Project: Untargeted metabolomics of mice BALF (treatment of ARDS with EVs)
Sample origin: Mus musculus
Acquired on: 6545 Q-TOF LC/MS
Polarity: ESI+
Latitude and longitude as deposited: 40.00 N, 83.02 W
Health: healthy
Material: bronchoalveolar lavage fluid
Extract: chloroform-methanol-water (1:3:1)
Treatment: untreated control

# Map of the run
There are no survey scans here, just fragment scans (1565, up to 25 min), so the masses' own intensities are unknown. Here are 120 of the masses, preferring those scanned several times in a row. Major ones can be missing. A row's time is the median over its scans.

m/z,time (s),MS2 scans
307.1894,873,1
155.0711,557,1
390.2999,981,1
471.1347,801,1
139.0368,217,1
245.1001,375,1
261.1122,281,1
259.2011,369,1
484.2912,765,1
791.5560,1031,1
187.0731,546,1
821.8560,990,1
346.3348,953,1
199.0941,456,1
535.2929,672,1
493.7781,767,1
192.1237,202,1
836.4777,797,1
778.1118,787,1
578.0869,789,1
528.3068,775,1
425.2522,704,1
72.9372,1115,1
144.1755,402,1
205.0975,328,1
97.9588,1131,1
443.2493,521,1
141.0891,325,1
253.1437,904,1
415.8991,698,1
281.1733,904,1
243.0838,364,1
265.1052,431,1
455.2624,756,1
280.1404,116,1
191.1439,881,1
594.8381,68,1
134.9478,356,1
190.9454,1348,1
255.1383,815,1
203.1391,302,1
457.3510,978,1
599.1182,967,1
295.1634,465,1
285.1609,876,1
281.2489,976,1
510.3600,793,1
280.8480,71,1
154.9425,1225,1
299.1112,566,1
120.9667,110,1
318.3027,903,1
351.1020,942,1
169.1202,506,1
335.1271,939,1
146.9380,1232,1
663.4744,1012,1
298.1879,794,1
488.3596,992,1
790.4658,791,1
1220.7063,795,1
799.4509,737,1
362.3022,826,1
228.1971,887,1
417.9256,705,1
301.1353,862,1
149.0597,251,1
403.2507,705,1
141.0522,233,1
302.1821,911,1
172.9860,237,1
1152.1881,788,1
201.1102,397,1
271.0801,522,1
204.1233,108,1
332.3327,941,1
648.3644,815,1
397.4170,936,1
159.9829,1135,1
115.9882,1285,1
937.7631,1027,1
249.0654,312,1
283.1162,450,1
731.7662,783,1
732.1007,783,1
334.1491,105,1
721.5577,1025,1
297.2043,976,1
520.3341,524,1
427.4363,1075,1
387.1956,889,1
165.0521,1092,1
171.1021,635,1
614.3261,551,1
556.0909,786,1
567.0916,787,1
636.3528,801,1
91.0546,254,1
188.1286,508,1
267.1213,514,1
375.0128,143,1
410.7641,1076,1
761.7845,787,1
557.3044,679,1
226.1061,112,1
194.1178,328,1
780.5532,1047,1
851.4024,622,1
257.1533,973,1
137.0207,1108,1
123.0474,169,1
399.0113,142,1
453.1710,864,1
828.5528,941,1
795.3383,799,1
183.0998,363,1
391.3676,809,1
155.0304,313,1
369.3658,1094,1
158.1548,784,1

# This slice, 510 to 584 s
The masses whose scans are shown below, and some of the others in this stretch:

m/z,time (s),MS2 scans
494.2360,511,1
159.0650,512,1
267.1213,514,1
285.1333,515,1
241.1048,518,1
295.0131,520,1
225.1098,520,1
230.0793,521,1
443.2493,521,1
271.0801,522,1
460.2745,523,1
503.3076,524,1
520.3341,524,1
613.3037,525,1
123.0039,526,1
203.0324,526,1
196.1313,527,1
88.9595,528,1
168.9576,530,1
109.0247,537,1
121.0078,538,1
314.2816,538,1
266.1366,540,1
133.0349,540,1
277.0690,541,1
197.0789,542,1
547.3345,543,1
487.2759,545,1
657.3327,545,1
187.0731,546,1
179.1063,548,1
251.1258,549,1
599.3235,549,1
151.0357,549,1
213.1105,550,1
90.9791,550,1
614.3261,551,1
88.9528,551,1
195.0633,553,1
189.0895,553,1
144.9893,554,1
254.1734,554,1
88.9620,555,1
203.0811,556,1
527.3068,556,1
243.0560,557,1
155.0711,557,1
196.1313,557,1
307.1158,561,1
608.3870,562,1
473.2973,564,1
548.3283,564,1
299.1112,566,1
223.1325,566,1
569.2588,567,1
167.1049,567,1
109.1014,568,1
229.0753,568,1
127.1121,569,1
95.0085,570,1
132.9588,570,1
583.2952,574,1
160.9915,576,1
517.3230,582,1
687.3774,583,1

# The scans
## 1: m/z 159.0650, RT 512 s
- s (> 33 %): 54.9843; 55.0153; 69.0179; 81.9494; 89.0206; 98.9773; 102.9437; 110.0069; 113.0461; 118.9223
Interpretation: Ion formula probably C7H11O4+. This scan alone may not settle the call. Much of the strong signal is not assigned to this ion.

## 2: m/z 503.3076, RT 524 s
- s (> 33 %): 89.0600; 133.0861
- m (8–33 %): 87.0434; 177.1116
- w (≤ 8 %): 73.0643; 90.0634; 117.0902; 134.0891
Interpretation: C22H46O12, seen as [M+H]+. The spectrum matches undecaethylene glycol, OCCOCCOCCOCCOCCOCCOCCOCCOCCOCCOCCO (MSI level 2). (Organic oxygen compounds > Organooxygen compounds).
Fragment ions: m/z 87.0434 C4H7O2+; m/z 89.0600 C4H9O2+ from *CCOCCO; m/z 117.0902 C6H13O2+; m/z 133.0861 C6H13O3+ from *CCOCCOCCO; m/z 177.1116 C8H17O4+ from *CCOCCOCCOCCO

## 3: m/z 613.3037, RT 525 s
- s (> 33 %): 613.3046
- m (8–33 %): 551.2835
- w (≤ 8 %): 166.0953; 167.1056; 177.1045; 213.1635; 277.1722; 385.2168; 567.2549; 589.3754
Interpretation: Formula: undetermined. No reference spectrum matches.

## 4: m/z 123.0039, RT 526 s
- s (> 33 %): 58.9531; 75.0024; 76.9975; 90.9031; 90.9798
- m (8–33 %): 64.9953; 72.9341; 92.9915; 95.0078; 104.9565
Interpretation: Reads as inorganic or metal-containing ion. This scan alone may not settle the call. Confidence 0.73.

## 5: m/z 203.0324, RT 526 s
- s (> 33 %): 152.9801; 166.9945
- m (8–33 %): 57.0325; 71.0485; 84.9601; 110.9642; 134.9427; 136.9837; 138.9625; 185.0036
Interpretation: Reads as inorganic or metal-containing ion. Confidence 0.80.

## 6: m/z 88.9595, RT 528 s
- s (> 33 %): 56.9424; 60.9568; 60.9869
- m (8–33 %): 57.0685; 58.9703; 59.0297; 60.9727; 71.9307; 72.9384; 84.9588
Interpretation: Reads as inorganic or metal-containing ion. Confidence 0.80.

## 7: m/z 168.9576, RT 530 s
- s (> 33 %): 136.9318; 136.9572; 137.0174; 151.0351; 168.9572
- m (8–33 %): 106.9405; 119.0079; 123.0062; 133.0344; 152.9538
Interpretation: Reads as inorganic or metal-containing ion. This scan alone may not settle the call. Confidence 0.78.

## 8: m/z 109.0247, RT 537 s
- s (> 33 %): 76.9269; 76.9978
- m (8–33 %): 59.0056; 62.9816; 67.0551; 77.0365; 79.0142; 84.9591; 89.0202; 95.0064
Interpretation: Neutral losses: CH2O to 79.0142, CH4O to 76.9978, C2H6O to 62.9816. Formula: undetermined. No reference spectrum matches.

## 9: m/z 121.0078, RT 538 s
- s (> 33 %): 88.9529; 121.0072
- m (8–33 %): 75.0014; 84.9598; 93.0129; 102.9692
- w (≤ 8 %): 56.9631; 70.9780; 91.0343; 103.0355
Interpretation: Reads as inorganic or metal-containing ion. Confidence 0.80.

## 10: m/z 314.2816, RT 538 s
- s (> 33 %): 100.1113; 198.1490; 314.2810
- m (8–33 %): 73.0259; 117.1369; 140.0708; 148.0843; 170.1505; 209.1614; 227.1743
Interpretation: Ion formula C17H36N3O2+; adduct and structure open. This scan alone may not settle the call.

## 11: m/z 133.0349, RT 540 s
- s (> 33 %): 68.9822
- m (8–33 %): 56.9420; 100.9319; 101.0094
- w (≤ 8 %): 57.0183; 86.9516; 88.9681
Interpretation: Likely magnesium adduct ion: MgC3H9O4+. Confidence 0.74.

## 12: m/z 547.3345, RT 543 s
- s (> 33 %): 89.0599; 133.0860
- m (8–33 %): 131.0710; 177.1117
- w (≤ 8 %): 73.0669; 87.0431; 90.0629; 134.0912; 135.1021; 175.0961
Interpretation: Likely dodecaethylene glycol, OCCOCCOCCOCCOCCOCCOCCOCCOCCOCCOCCOCCO or a close isomer (C24H50O13, [M+H]+). Confidence 0.81. Class: Organooxygen compounds.
Ranked candidates for C24H50O13 [M+H]+: 47% dodecaethylene glycol, OCCOCCOCCOCCOCCOCCOCCOCCOCCOCCOCCOCCO; 53% other
Fragment ions: m/z 87.0431 C4H7O2+; m/z 89.0599 C4H9O2+; m/z 131.0710 C6H11O3+; m/z 133.0860 C6H13O3+; m/z 175.0961 C8H15O4+; m/z 177.1117 C8H17O4+

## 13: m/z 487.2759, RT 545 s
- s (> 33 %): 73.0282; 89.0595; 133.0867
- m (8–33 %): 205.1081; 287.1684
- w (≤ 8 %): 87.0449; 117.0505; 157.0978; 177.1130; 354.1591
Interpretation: Ion formula probably C21H43O12+. Another ion of the same compound would help confirm this. Confidence 0.83.
Fragment ions: m/z 73.0282 C3H5O2+; m/z 87.0449 C4H7O2+; m/z 89.0595 C4H9O2+; m/z 133.0867 C6H13O3+; m/z 177.1130 C8H17O4+; m/z 205.1081 C9H17O5+

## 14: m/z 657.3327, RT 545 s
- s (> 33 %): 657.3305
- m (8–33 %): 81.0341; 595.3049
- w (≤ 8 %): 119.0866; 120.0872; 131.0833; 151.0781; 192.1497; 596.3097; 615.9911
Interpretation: Formula: undetermined. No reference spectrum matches.

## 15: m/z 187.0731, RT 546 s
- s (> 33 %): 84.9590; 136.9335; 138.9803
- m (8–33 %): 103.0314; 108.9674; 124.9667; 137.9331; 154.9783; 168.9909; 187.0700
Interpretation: Ion formula probably C10H12NaO2+. Another ion of the same compound would help confirm this. Much of the strong signal is not assigned to this ion.

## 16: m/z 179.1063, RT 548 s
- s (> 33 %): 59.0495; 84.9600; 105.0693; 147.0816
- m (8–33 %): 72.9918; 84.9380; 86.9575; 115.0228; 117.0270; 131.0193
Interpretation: Ion C11H15O2+, likely [M+H]+ of C11H14O2; structure open. Confidence 0.84.
Ranked candidates for C11H14O2 [M+H]+: 10% Methyl 4-phenylbutanoate, COC(=O)CCCc1ccccc1; 3% 3-(1-methoxyethyl)-2,3-dihydro-1-benzofuran, COC(C)C1COc2ccccc21; 87% other
Fragment ions: m/z 59.0495 C3H7O+; m/z 105.0693 C8H9+ (C3H6O2 lost); m/z 147.0816 C10H11O+ (CH4O lost)

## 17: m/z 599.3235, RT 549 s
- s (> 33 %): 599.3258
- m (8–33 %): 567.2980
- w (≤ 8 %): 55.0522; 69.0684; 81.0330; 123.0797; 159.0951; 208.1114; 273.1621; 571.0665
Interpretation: Neutral losses: CH4O to 567.2980. Formula: undetermined. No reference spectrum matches.

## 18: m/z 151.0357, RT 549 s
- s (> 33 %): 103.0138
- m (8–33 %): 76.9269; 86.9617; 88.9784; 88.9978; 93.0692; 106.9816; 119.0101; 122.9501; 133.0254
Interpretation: Neutral losses: H2O to 133.0254, CH4O to 119.0101. Formula: undetermined. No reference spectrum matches.

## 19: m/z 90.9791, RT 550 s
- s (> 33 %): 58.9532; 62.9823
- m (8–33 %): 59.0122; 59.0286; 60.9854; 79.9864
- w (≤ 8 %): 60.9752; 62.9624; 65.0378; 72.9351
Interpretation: Reads as salt cluster ion. Confidence 0.80.

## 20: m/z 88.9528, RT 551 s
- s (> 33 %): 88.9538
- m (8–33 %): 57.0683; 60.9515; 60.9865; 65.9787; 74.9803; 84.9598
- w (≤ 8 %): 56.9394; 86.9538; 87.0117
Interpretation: Reads as inorganic or metal-containing ion. Confidence 0.80.

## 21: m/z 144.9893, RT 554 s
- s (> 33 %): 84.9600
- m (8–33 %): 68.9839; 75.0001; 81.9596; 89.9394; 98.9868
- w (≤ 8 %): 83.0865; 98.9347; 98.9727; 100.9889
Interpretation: Reads as inorganic or metal-containing ion. Confidence 0.80.

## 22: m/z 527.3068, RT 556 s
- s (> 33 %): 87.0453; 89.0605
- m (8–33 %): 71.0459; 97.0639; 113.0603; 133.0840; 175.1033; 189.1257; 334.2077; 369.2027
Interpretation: Formula: undetermined. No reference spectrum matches.

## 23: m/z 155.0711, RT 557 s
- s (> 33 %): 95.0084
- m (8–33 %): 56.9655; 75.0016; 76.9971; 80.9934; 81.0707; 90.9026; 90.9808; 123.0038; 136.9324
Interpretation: Ion C8H11O3+, likely [M+H]+ of C8H10O3; structure open. Much of the strong signal is not assigned to this ion.

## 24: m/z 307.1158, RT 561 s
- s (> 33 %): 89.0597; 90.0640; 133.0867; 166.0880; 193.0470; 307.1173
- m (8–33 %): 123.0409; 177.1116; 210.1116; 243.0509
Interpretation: Ion formula probably C14H20NaO6+. Confidence 0.53.
Fragment ions: m/z 89.0597 C4H9O2+; m/z 123.0409 C5H8NaO2+; m/z 133.0867 C6H13O3+; m/z 177.1116 C8H17O4+; m/z 193.0470 C8H10NaO4+; m/z 307.1173 precursor

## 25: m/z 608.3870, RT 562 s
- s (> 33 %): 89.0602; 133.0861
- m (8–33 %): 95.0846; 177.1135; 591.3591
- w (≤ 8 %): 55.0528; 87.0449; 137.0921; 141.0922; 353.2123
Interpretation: [M+NH4]+ of C26H54O14, probably HO-PEG13-OH, OCCOCCOCCOCCOCCOCCOCCOCCOCCOCCOCCOCCOCCO. Confidence 0.79. Class: Organooxygen compounds.
Ranked candidates for C26H54O14 [M+NH4]+: 79% HO-PEG13-OH, OCCOCCOCCOCCOCCOCCOCCOCCOCCOCCOCCOCCOCCO; 21% other
Fragment ions: m/z 87.0449 C4H7O2+; m/z 89.0602 C4H9O2+ from *CCOCCO; m/z 95.0846 C7H11+; m/z 133.0861 C6H13O3+ from *CCOCCOCCO; m/z 141.0922 C8H13O2+; m/z 177.1135 C8H17O4+ from *CCOCCOCCOCCO; m/z 591.3591 C26H55O14+ (NH3 lost)

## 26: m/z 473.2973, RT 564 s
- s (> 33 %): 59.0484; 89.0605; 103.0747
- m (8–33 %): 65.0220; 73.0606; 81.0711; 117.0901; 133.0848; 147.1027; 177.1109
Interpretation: [M+H]+ of C21H44O11; best candidate, uncertain: COCCOCCOCCOCCOCCOCCOCCOCCOCCOCCO. Confidence 0.50. Class: Organooxygen compounds.
Ranked candidates for C21H44O11 [M+H]+: 50% COCCOCCOCCOCCOCCOCCOCCOCCOCCOCCO; 50% other
Fragment ions: m/z 59.0484 C3H7O+; m/z 81.0711 C6H9+; m/z 89.0605 C4H9O2+; m/z 103.0747 C5H11O2+; m/z 117.0901 C6H13O2+; m/z 147.1027 C7H15O3+

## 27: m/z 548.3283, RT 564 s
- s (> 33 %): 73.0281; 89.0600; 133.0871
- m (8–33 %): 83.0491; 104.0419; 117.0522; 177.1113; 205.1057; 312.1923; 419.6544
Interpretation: Ion C23H50NO13+, likely [M+NH4]+ of C23H46O13; structure open. Confidence 0.84. Class: Carboxylic acids and derivatives.
Ranked candidates for C23H46O13 [M+NH4]+: 20% O=COCCOCCOCCOCCOCCOCCOCCOCCOCCOCCOCCO (in silico); 80% other
Fragment ions: m/z 73.0281 C3H5O2+; m/z 83.0491 C5H7O+; m/z 89.0600 C4H9O2+; m/z 133.0871 C6H13O3+; m/z 177.1113 C8H17O4+

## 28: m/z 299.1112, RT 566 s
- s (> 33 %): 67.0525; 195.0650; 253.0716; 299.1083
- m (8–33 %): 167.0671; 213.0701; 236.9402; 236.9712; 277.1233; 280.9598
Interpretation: Ion formula probably C12H20NaO7+.

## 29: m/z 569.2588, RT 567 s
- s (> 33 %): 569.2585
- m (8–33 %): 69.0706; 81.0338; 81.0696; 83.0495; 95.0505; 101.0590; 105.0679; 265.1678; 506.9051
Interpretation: Comes out with scan 27, and together they fit one molecule, C23H46O13, as [M+NH4]+ there and [M+K]+ here. The ion is then C23H46KO13+.

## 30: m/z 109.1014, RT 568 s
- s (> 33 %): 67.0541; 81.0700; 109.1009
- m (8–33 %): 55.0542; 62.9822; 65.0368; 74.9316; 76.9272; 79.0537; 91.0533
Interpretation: Ion formula C8H13+; adduct and structure open. This scan alone may not settle the call. Confidence 0.98.
Fragment ions: m/z 55.0542 C4H7+ (C4H6 lost); m/z 67.0541 C5H7+ (C3H6 lost); m/z 79.0537 C6H7+ (C2H6 lost); m/z 81.0700 C6H9+ (C2H4 lost); m/z 109.1009 precursor

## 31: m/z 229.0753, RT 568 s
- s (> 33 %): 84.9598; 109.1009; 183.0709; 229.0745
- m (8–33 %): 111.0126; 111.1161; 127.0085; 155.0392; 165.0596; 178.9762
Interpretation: Likely calcium adduct ion: CaC9H17O4+. Confidence 0.60.

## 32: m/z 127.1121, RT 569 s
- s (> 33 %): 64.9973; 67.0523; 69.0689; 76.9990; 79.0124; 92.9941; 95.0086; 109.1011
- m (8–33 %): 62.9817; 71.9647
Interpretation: Ion formula C8H15O+; adduct and structure open. Another ion of the same compound would help confirm this. Much of the strong signal is not assigned to this ion.

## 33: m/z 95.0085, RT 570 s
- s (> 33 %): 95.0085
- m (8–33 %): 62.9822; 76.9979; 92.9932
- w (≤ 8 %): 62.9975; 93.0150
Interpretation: Neutral losses: H2O to 76.9979, CH4O to 62.9822. Formula: undetermined. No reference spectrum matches.

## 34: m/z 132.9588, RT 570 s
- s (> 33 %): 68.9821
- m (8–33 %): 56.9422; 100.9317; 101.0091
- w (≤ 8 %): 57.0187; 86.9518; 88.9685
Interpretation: Reads as inorganic or metal-containing ion. Confidence 0.80.

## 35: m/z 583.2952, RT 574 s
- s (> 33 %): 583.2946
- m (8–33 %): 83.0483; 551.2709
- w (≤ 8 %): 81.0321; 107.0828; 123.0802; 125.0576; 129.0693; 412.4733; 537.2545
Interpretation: Neutral losses: CH4O to 551.2709, C2H6O to 537.2545. Formula: undetermined. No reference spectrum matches.

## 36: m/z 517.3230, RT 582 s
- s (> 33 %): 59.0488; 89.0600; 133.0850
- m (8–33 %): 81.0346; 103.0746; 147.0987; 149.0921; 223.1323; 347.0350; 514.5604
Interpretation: [M+H]+ of C23H48O12; best candidate, uncertain: COCCOCCOCCOCCOCCOCCOCCOCCOCCOCCOCCO. Confidence 0.59. Class: Organooxygen compounds.
Ranked candidates for C23H48O12 [M+H]+: 59% COCCOCCOCCOCCOCCOCCOCCOCCOCCOCCOCCO; 41% other
Fragment ions: m/z 59.0488 C3H7O+; m/z 81.0346 C5H5O+; m/z 89.0600 C4H9O2+; m/z 103.0746 C5H11O2+; m/z 133.0850 C6H13O3+; m/z 223.1323 C13H19O3+

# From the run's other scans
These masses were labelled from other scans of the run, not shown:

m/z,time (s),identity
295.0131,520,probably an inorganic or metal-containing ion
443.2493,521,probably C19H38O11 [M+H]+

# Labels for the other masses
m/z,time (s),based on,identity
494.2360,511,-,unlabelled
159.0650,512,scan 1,tentatively C7H11O4+ (the spectrum may be mixed)
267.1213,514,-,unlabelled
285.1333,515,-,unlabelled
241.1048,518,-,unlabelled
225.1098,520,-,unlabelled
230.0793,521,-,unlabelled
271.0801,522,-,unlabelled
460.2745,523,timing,probably [M+NH4]+ of the molecule that gives 443.2493 (C19H38O11)
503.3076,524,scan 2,"putatively undecaethylene glycol, C22H46O12 [M+H]+, usually a lab contaminant"
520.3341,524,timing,"probably [M+NH4]+ of the molecule that gives 503.3076 (putatively undecaethylene glycol), usually a lab contaminant"
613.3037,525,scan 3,unlabelled
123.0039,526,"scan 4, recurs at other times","probably an inorganic or metal-containing ion (perhaps background, or a peak's tail)"
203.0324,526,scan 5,probably an inorganic or metal-containing ion
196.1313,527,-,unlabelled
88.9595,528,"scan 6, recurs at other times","probably an inorganic or metal-containing ion (perhaps background, or a peak's tail)"
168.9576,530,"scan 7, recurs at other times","probably an inorganic or metal-containing ion (perhaps background, or a peak's tail)"
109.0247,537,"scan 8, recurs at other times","unlabelled (perhaps background, or a peak's tail)"
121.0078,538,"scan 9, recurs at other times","probably an inorganic or metal-containing ion (perhaps background, or a peak's tail)"
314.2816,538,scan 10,probably C17H36N3O2+
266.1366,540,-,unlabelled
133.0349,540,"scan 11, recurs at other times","probably a magnesium adduct ion (perhaps background, or a peak's tail)"
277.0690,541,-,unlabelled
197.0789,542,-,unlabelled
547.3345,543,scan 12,"likely dodecaethylene glycol or an isomer, C24H50O13 [M+H]+, usually a lab contaminant"
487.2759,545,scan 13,tentatively C21H43O12+
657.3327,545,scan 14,unlabelled
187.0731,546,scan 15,tentatively C10H12NaO2+ (the spectrum may be mixed)
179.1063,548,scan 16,probably C11H14O2 [M+H]+
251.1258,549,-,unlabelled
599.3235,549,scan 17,unlabelled
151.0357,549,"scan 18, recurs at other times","unlabelled (perhaps background, or a peak's tail)"
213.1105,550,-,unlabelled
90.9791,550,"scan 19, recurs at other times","probably a salt cluster ion (perhaps background, or a peak's tail)"
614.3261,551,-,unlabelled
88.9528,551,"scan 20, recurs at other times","probably an inorganic or metal-containing ion (perhaps background, or a peak's tail)"
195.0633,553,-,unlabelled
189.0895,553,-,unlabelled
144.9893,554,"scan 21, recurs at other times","probably an inorganic or metal-containing ion (perhaps background, or a peak's tail)"
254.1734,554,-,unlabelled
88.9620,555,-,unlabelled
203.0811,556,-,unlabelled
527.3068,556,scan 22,unlabelled
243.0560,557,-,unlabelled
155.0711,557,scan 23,probably C8H10O3 [M+H]+ (the spectrum may be mixed)
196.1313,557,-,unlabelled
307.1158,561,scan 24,tentatively C14H20NaO6+
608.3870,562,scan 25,"likely HO-PEG13-OH, C26H54O14 [M+NH4]+, usually a lab contaminant"
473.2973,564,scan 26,"tentatively COCCOCCOCCOCCOCCOCCOCCOCCOCCOCCO, C21H44O11 [M+H]+, usually a lab contaminant"
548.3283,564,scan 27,probably C23H46O13 [M+NH4]+
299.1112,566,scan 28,tentatively C12H20NaO7+
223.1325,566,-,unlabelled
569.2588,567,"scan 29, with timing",probably [M+K]+ of the molecule that gives 548.3283 (C23H46O13)
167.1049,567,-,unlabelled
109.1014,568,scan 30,probably C8H13+
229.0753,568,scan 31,probably a calcium adduct ion
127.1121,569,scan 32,probably C8H15O+ (the spectrum may be mixed)
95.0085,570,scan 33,unlabelled
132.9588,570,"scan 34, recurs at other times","probably an inorganic or metal-containing ion (perhaps background, or a peak's tail)"
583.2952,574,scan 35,unlabelled
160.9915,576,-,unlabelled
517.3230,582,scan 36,"tentatively COCCOCCOCCOCCOCCOCCOCCOCCOCCOCCOCCO, C23H48O12 [M+H]+, usually a lab contaminant"
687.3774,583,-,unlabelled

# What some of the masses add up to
- At 521 s, 2 masses probably come from one molecule, C19H38O11: 443.2493 [M+H]+ and 460.2745 [M+NH4]+.
- At 524 s, 2 masses probably come from one molecule, putatively undecaethylene glycol (C22H46O12), usually a lab contaminant: 503.3076 [M+H]+ and 520.3341 [M+NH4]+.
- At 564 s, 2 masses probably come from one molecule, C23H46O13: 548.3283 [M+NH4]+ and 569.2588 [M+K]+.